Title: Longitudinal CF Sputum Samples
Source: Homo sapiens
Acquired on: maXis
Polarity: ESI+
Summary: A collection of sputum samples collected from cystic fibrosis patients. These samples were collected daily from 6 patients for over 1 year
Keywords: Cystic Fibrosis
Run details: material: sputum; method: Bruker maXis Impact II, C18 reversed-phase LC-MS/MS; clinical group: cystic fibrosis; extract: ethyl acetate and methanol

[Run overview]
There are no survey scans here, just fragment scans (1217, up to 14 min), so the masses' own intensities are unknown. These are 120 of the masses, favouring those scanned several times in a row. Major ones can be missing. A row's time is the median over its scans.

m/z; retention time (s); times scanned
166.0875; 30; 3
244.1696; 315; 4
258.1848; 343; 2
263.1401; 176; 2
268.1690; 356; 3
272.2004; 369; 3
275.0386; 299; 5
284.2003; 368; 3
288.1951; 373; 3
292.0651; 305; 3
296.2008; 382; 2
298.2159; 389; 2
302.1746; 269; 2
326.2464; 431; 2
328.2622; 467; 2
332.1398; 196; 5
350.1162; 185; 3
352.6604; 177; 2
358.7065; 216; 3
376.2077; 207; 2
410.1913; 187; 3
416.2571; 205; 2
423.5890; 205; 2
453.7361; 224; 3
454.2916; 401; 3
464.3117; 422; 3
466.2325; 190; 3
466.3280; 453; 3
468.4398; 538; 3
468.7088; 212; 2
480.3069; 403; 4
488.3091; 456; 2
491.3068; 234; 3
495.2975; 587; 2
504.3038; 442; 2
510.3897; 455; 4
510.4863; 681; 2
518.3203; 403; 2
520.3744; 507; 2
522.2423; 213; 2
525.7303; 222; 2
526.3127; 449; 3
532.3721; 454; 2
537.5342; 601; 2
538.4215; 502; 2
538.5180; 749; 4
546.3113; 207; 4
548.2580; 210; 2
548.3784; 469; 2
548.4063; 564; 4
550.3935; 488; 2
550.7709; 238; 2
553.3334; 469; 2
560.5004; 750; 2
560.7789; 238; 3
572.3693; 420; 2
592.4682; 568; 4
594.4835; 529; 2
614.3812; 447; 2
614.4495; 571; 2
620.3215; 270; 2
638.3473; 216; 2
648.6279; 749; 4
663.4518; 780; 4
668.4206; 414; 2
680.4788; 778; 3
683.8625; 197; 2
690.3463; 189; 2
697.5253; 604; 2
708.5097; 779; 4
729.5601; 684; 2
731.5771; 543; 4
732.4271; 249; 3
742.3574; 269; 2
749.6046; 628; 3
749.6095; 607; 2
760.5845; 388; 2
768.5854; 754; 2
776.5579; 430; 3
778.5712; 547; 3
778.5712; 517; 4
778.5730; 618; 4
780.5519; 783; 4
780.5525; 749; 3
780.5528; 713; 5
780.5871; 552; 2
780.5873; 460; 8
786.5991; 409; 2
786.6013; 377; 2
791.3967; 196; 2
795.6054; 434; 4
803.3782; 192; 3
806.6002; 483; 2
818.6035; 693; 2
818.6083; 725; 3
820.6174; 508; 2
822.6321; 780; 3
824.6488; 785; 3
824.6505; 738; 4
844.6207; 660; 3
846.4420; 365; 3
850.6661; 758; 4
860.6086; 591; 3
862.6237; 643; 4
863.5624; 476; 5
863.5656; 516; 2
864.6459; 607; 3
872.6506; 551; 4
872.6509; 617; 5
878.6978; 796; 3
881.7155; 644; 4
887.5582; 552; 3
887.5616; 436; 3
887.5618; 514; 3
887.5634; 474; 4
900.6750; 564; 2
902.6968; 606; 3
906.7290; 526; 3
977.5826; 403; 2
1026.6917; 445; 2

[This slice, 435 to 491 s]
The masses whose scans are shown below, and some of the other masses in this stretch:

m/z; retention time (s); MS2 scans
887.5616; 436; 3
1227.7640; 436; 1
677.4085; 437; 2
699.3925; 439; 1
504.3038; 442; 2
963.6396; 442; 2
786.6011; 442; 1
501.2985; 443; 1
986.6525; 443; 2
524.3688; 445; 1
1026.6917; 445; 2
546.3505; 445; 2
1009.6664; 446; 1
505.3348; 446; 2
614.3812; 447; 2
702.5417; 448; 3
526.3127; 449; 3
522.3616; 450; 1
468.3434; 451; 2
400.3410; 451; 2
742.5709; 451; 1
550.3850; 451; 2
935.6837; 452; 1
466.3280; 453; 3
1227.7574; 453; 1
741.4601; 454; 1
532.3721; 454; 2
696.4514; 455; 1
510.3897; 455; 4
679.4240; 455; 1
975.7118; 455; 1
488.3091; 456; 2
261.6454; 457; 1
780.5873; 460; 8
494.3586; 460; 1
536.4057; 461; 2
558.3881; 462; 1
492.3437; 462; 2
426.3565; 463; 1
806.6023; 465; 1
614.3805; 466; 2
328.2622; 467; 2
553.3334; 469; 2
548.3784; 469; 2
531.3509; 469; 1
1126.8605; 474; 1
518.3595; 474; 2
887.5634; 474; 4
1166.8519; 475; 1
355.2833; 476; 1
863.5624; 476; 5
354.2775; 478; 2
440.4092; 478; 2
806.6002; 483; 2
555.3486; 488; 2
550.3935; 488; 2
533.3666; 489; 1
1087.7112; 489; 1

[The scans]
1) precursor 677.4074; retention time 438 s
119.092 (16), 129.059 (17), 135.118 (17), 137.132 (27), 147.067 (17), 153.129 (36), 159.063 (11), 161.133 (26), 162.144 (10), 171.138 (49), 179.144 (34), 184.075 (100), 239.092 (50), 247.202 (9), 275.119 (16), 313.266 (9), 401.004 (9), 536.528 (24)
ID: Fragments with one fitting formula: 161.133 C12H17+, 147.067 C7H7N4+, 135.118 C10H15+.

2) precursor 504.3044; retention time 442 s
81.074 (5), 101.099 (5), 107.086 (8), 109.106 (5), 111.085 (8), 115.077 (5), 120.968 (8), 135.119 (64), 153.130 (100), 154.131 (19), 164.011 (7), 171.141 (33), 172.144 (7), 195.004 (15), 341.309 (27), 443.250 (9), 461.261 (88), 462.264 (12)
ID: Tentative composition C23H48NNaO7P+. This scan alone may not settle the call.

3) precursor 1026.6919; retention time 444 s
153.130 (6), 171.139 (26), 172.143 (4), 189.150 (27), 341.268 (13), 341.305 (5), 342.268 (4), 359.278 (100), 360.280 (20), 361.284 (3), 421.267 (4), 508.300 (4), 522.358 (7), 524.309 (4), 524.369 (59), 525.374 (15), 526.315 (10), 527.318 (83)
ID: Tentative composition C52H100NO18+. Another ion of the same compound would help confirm this.

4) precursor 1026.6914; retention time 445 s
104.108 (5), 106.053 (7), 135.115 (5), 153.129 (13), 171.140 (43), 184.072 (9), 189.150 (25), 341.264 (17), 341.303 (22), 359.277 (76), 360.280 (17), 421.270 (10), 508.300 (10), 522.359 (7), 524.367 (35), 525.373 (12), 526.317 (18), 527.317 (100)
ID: Tentative composition C52H100NO18+. Another ion of the same compound would help confirm this. Much of the strong signal is not assigned to this ion.

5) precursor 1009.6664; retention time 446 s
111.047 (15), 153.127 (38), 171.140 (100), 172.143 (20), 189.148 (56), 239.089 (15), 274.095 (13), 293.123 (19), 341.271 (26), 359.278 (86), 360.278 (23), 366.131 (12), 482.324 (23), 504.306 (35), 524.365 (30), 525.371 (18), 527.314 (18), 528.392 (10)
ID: Tentative composition C52H97O18+. This scan alone may not settle the call.

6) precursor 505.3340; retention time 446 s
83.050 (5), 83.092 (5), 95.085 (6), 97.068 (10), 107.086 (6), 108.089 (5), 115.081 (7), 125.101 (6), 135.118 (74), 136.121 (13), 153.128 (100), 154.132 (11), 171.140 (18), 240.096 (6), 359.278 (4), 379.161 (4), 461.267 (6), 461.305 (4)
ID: Fragments with one fitting formula: 153.128 C10H17O+, 107.086 C8H11+, 95.085 C7H11+, 83.050 C5H7O+.

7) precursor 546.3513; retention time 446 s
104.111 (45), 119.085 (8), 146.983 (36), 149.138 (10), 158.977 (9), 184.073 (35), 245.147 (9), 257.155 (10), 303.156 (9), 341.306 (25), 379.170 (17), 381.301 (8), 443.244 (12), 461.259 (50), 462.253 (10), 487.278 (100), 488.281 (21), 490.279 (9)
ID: Ion formula C26H54NNaO7P+; adduct and structure open.

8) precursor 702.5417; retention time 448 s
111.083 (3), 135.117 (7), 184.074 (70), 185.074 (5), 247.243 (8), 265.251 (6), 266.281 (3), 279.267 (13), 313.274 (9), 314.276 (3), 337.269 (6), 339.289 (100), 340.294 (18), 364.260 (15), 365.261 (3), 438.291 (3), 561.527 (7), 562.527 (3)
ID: Ion formula C39H77NO7P+; adduct and structure open. This scan alone may not settle the call.

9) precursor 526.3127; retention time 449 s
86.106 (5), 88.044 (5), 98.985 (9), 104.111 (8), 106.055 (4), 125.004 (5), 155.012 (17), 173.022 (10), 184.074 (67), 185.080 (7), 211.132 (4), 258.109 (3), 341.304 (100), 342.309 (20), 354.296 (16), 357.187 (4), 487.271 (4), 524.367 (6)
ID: Ion formula C24H49NO9P+; adduct and structure open. This scan alone may not settle the call.

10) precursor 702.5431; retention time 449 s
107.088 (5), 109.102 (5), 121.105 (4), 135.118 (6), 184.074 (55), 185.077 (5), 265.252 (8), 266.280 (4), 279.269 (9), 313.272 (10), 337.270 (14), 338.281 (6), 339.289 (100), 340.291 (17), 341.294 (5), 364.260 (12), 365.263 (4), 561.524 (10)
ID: Ion formula C39H77NO7P+; adduct and structure open. This scan alone may not settle the call.

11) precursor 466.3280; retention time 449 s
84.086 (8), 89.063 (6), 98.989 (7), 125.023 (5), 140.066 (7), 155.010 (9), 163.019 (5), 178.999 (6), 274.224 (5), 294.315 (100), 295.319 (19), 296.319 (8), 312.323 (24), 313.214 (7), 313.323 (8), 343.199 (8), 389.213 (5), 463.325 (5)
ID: A weak lead: LPE O-18:1, C23H48NO6P, [M+H]+. This scan alone may not settle the call. (p = 0.69).
Peaks: m/z 155.010 C3H8O5P+; m/z 294.315 C20H40N+; m/z 313.214 C14H34O5P+

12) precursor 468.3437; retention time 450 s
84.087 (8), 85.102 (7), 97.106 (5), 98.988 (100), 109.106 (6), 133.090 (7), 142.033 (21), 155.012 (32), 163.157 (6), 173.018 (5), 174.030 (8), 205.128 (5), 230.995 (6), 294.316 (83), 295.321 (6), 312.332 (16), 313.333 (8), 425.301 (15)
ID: Ion formula C23H51NO6P+; adduct and structure open. This scan alone may not settle the call. (p = 0.94).
Peaks: m/z 85.102 C6H13+; m/z 294.316 C20H40N+

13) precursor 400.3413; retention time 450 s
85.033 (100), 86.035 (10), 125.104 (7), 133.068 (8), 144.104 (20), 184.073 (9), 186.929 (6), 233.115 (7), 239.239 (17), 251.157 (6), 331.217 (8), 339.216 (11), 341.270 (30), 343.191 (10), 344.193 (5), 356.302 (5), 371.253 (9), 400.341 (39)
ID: Ion formula C23H46NO4+; adduct and structure open. This scan alone may not settle the call. Much of the strong signal is not assigned to this ion.

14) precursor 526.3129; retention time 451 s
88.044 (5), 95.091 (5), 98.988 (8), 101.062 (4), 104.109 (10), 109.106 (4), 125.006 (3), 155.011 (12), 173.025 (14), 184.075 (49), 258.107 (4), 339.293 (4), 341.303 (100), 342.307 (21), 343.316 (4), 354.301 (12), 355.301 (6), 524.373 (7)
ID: Ion formula C24H49NO9P+; adduct and structure open. This scan alone may not settle the call.

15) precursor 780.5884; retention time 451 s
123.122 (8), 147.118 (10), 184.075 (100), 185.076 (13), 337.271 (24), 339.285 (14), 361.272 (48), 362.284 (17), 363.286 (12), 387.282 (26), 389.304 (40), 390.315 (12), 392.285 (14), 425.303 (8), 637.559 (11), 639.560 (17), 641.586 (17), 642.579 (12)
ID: Ion C45H83NO7P+, likely [M+H]+ of C45H82NO7P; structure open.

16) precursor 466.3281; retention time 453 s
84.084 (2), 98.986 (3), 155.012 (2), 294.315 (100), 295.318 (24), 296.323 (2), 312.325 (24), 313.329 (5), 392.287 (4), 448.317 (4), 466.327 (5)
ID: Ion formula C23H49NO6P+; adduct and structure open. This scan alone may not settle the call.

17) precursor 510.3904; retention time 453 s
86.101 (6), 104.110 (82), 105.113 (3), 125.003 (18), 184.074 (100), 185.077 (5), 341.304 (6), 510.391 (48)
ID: Ion formula C26H57NO6P+; adduct and structure open. (p = 0.98) Class: Glycerophospholipids. This scan alone may not settle the call.

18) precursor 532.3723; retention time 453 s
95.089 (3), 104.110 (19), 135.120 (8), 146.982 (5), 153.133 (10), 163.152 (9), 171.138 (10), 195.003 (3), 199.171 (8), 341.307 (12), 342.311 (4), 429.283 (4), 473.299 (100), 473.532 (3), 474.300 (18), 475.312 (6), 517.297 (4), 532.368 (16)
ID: Ion formula C26H56NNaO6P+; adduct and structure open.

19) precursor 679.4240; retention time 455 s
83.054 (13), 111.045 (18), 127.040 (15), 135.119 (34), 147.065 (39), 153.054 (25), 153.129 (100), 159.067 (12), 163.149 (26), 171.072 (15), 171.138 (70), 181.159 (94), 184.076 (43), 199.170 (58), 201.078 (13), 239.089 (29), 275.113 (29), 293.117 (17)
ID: Fragments with one fitting formula: 163.149 C12H19+, 153.129 C10H17O+, 127.040 C6H7O3+.

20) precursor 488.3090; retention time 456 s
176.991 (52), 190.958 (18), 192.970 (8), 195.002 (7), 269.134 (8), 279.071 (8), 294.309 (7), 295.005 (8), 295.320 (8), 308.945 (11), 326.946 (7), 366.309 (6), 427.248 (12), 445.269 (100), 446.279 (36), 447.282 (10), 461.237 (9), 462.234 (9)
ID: Comes out with scan 11, and the two masses fit one molecule, C23H48NO6P, as [M+H]+ there and [M+Na]+ here. Probably LPE O-18:1, C23H48NO6P, as [M+Na]+. (p = 0.75).
Peaks: m/z 445.269 C21H43NaO6P+ loss of C2H5N

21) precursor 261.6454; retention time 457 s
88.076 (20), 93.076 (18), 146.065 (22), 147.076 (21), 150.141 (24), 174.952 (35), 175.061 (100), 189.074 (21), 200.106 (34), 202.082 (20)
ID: No annotation.

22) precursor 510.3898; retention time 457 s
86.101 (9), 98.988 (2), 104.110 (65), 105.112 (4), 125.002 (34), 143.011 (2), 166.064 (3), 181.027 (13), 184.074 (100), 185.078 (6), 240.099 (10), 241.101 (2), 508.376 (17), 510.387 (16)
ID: Probably LPC O-18:0, C26H56NO6P, as [M+H]+.

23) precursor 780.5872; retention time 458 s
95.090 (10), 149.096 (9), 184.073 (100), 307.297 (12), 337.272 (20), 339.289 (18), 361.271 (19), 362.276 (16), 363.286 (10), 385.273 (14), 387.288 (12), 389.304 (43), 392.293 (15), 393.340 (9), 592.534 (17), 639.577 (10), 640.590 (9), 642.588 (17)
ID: Tentative composition C45H83NO7P+.
Peaks: m/z 149.096 C10H13O+; m/z 385.273 C18H42O6P+; m/z 392.293 C20H43NO4P+

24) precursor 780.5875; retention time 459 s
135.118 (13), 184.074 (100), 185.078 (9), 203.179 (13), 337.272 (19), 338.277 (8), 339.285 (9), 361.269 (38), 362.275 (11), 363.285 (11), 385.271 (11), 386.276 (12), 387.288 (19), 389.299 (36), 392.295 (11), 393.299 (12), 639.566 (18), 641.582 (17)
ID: Tentative composition C45H83NO7P+. (p = 0.89). Class: Glycerophospholipids.
Peaks: m/z 135.118 C10H15+; m/z 203.179 C15H23+; m/z 392.295 C27H38NO+

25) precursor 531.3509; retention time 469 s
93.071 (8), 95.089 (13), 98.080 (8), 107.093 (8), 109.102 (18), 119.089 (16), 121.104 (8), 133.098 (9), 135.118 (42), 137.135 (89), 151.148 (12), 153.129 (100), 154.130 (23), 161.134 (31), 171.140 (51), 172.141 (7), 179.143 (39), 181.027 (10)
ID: Ion formula C28H51O9+; adduct and structure open. This scan alone may not settle the call. Much of the strong signal is not assigned to this ion.

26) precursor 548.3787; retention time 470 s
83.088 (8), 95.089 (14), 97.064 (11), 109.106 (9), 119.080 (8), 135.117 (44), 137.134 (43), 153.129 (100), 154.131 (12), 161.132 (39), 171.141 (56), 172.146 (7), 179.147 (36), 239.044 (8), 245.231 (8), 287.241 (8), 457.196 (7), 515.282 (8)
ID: Ion C28H54NO9+, likely [M+NH4]+ of C28H50O9; structure open. Much of the strong signal is not assigned to this ion.

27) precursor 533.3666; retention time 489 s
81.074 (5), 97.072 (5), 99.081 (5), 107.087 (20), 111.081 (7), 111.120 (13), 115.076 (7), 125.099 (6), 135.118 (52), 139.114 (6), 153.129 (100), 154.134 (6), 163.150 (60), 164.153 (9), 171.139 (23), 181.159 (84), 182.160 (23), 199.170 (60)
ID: Tentatively CCCCCCCCCC(CC(=O)OC(CCCCCCC)CC(=O)O)OC1OC(C)C(O)C(O)C1O or a related isomer (C28H52O9, [M+H]+). (p = 0.52).
Chance of each structure for C28H52O9 [M+H]+: CCCCCCCCCC(CC(=O)OC(CCCCCCC)CC(=O)O)OC1OC(C)C(O)C(O)C1O (0.26); CCCCCCCCCC(CC(=O)O)OC(=O)CC(CCCCCCC)OC1OC(C)C(O)C(O)C1O (0.18); other (0.56)
Peaks: m/z 99.081 C6H11O+; m/z 111.081 C7H11O+; m/z 115.076 C6H11O2+; m/z 135.118 C10H15+; m/z 153.129 C10H17O+; m/z 171.139 C10H19O2+; m/z 181.159 C12H21O+; m/z 199.170 C12H23O2+

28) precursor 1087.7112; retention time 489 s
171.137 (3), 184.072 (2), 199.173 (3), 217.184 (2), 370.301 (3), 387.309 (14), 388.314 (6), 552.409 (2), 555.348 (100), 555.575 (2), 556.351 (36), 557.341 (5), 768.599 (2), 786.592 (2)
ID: Appears at about the same time as scan 27, and together they fit one molecule, C28H52O9, as [M+H]+ there and [2M+Na]+ here. That would make the ion C56H104NaO18+.

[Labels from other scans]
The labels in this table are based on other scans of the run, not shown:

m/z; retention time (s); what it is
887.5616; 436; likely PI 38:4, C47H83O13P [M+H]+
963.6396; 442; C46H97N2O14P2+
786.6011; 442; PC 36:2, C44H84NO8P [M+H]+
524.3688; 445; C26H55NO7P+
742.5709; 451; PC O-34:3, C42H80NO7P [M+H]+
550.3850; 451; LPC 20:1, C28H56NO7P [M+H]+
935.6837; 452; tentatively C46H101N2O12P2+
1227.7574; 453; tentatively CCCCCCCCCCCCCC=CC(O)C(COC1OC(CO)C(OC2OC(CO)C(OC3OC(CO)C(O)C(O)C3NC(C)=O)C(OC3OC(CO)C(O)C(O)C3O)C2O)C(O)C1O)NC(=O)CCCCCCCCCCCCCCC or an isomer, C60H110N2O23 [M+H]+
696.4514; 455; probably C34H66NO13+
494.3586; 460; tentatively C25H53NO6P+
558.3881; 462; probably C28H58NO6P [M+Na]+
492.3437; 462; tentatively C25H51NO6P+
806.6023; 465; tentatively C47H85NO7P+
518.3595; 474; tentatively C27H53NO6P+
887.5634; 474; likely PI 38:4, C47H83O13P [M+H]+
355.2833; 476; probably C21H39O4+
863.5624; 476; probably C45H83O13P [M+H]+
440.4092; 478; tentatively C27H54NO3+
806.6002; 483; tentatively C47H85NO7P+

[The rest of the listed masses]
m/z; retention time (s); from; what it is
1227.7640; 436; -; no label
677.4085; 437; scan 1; no label
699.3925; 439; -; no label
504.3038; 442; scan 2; tentatively C23H48NNaO7P+
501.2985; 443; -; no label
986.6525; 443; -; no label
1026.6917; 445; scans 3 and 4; tentatively C52H100NO18+
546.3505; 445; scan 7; probably C26H54NNaO7P+
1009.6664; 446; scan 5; tentatively C52H97O18+
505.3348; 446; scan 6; no label
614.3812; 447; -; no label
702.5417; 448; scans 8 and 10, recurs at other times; probably C39H77NO7P+ (perhaps background, or a peak's tail)
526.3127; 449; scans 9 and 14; probably C24H49NO9P+
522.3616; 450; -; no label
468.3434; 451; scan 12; probably C23H51NO6P+
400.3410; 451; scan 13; probably C23H46NO4+ (the spectrum may be mixed)
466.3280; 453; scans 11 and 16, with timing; probably [M+H]+ of the molecule that gives 488.3091 (likely LPE O-18:1)
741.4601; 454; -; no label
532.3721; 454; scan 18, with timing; probably [M+Na]+ of the molecule that gives 510.3897 (likely LPC O-18:0)
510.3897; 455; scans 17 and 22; likely LPC O-18:0, C26H56NO6P [M+H]+
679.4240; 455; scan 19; no label
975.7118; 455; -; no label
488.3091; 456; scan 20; likely LPE O-18:1, C23H48NO6P [M+Na]+
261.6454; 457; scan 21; no label
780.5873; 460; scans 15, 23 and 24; probably C45H82NO7P [M+H]+
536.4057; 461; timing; probably [M+H]+ of the molecule that gives 558.3881 (C28H58NO6P)
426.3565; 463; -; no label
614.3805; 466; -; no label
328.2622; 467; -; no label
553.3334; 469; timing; probably [M+Na]+ of the molecule that gives 548.3784 (C28H50O9)
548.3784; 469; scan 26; probably C28H50O9 [M+NH4]+ (the spectrum may be mixed)
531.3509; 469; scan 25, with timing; probably [M+H]+ of the molecule that gives 548.3784 (C28H50O9)
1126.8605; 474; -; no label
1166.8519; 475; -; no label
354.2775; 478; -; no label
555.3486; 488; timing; probably [M+Na]+ of the molecule that gives 533.3666 (C28H52O9)
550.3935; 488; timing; probably [M+NH4]+ of the molecule that gives 533.3666 (C28H52O9)
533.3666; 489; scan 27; tentatively CCCCCCCCCC(CC(=O)OC(CCCCCCC)CC(=O)O)OC1OC(C)C(O)C(O)C1O or an isomer, C28H52O9 [M+H]+
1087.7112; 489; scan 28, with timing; probably [2M+Na]+ of the molecule that gives 533.3666 (C28H52O9)

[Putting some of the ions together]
- At 455 s, 2 masses probably come from one molecule, likely LPC O-18:0 (C26H56NO6P): 510.3897 [M+H]+ and 532.3721 [M+Na]+.
- At 456 s, 2 masses probably come from one molecule, likely LPE O-18:1 (C23H48NO6P): 488.3091 [M+Na]+ and 466.3280 [M+H]+.
- At 462 s, 2 masses probably come from one molecule, C28H58NO6P: 558.3881 [M+Na]+ and 536.4057 [M+H]+.
- At 469 s, 3 masses probably come from one molecule, C28H50O9: 548.3784 [M+NH4]+, 531.3509 [M+H]+ and 553.3334 [M+Na]+.
- At 489 s, 4 masses probably come from one molecule, tentatively CCCCCCCCCC(CC(=O)OC(CCCCCCC)CC(=O)O)OC1OC(C)C(O)C(O)C1O or an isomer (C28H52O9): 533.3666 [M+H]+, 555.3486 [M+Na]+, 550.3935 [M+NH4]+ and 1087.7112 [2M+Na]+.